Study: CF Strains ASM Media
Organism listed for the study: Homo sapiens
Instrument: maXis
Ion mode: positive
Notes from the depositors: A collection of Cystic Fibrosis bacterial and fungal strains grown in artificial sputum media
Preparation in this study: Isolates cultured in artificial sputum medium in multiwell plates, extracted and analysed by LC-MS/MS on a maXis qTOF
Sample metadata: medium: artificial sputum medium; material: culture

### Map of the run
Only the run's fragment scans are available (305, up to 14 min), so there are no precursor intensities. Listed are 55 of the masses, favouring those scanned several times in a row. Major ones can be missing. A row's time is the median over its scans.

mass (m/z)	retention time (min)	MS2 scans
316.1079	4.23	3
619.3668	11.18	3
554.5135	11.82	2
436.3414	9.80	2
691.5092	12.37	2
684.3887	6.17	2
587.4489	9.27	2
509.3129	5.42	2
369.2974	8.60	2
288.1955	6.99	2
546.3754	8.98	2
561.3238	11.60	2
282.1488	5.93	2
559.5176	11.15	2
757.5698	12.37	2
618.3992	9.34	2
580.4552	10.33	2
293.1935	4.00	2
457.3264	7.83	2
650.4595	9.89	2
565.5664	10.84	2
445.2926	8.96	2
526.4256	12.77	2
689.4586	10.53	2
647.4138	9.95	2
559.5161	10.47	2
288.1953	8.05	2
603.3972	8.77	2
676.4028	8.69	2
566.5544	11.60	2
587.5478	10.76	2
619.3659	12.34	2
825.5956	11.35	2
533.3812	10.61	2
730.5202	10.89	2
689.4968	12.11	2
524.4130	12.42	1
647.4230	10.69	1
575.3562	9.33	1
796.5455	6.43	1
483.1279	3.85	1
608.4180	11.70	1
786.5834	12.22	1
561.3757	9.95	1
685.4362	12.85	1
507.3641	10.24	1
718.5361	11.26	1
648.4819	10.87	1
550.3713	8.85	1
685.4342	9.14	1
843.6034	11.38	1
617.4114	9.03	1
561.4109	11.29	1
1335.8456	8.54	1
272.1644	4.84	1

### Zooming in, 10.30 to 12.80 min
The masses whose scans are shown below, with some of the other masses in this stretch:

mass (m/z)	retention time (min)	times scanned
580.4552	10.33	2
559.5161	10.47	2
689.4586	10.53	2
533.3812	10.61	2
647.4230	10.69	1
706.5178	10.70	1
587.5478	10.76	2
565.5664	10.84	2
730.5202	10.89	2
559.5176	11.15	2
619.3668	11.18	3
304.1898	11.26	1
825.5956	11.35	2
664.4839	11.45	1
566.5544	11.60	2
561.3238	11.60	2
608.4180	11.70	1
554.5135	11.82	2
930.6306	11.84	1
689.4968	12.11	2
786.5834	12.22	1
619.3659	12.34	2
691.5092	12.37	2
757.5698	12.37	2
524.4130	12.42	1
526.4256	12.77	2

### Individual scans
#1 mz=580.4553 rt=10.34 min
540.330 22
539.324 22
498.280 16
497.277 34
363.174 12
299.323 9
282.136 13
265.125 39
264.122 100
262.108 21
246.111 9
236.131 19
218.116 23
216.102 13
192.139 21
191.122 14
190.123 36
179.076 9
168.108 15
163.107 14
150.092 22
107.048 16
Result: Best ion formula, uncertain: C34H62NO6+. Another ion of the same compound would help confirm this. Estimated probability 0.57.
Peak formulas, by exact mass: m/z 150.092 C9H12NO+; m/z 190.123 C12H16NO+; m/z 192.139 C12H18NO+; m/z 216.102 C13H14NO2+; m/z 218.116 C13H16NO2+; m/z 246.111 C14H16NO3+; m/z 262.108 C14H16NO4+; m/z 264.122 C14H18NO4+; m/z 282.136 C14H20NO5+

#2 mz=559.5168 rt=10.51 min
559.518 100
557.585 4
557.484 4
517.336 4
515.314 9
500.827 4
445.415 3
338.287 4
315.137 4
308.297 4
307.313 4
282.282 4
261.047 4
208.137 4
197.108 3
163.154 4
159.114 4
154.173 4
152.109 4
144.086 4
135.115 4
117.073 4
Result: Best ion formula, uncertain: C34H68N2NaO2+. Another ion of the same compound would help confirm this.

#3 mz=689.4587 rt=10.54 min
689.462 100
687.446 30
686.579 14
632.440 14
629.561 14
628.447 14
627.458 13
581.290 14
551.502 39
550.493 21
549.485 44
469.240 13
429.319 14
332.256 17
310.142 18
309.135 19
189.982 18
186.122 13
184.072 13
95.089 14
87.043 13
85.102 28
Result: By mass alone: 87.043 C4H7O2+, 85.102 C6H13+. Formula: undetermined. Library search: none.

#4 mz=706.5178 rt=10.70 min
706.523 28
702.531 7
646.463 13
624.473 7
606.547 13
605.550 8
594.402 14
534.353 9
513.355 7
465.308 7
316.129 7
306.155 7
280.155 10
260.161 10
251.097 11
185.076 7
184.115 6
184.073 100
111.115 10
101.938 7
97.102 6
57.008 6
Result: By mass alone: 97.102 C7H13+. Formula: undetermined. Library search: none.

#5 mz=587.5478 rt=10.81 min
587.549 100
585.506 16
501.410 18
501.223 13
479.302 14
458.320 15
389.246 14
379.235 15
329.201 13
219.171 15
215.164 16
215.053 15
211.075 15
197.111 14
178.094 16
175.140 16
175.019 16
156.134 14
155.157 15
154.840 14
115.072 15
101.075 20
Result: Best ion formula, uncertain: C36H72N2NaO2+. Another ion of the same compound would help confirm this. Some main peaks are unassigned, so the spectrum may be mixed.

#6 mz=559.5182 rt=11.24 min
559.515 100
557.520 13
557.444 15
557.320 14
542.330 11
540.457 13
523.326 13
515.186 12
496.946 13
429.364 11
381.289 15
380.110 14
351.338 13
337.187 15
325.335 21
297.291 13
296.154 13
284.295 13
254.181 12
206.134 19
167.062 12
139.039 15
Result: Best ion formula, uncertain: C34H68N2NaO2+. Another ion of the same compound would help confirm this.

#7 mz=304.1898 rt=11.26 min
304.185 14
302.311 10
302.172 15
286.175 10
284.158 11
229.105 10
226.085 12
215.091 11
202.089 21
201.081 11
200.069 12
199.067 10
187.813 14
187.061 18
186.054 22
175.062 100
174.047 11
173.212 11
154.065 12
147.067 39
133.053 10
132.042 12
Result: Best ion formula, uncertain: C18H26NO3+.

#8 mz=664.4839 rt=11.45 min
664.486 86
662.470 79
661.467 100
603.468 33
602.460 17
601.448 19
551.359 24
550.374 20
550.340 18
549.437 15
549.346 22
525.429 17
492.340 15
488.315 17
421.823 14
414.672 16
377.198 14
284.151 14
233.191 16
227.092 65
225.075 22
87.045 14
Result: By mass alone: 87.045 C4H7O2+. Formula: undetermined. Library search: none.

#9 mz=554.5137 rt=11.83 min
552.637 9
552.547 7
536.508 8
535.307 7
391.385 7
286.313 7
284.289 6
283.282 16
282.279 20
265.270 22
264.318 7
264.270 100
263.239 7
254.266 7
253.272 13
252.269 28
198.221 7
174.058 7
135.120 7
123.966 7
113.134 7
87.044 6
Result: Likely the lipid Cer 34:1;O3 (C34H67NO4, [M+H]+). Estimated probability 0.75.
Peak formulas, by exact mass: m/z 87.044 C4H7O2+; m/z 198.221 C13H28N+; m/z 252.269 C17H34N+; m/z 264.270 C18H34N+; m/z 282.279 C18H36NO+; m/z 536.508 C34H66NO3+

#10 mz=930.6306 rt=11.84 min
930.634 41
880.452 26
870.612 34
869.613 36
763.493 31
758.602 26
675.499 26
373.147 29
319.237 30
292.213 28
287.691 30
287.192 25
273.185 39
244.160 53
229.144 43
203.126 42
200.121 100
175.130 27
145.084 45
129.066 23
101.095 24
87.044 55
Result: Losses from the precursor: C2H4O2 to 870.612. By mass alone: 87.044 C4H7O2+. Formula: undetermined. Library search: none.

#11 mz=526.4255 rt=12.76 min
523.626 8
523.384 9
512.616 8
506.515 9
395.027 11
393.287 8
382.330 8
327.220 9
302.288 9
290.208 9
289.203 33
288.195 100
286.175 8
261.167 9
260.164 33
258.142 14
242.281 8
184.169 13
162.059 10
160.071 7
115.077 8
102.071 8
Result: Best ion formula, uncertain: C34H56NO3+. Estimated probability 0.87.
Peak formulas, by exact mass: m/z 115.077 C6H11O2+; m/z 184.169 C11H22NO+; m/z 260.164 C16H22NO2+; m/z 288.195 C18H26NO2+; m/z 382.330 C23H44NO3+

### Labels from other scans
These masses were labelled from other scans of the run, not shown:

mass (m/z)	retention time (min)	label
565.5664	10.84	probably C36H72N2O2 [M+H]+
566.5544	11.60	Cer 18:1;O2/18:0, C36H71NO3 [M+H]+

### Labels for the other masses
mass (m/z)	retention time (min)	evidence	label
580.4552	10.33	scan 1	tentatively C34H62NO6+
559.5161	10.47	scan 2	tentatively C34H68N2NaO2+
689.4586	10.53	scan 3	no label
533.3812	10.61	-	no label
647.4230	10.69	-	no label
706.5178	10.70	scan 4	no label
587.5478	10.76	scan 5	tentatively C36H72N2NaO2+ (the spectrum may be mixed)
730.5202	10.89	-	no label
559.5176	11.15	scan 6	tentatively C34H68N2NaO2+
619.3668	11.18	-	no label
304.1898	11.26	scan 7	tentatively C18H26NO3+
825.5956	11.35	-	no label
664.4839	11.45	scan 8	no label
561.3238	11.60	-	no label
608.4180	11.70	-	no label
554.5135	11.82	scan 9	likely Cer 34:1;O3, C34H67NO4 [M+H]+
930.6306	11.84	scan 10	no label
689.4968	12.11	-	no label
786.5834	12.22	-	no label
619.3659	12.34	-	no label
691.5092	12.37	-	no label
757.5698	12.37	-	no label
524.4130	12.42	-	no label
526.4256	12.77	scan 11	tentatively C34H56NO3+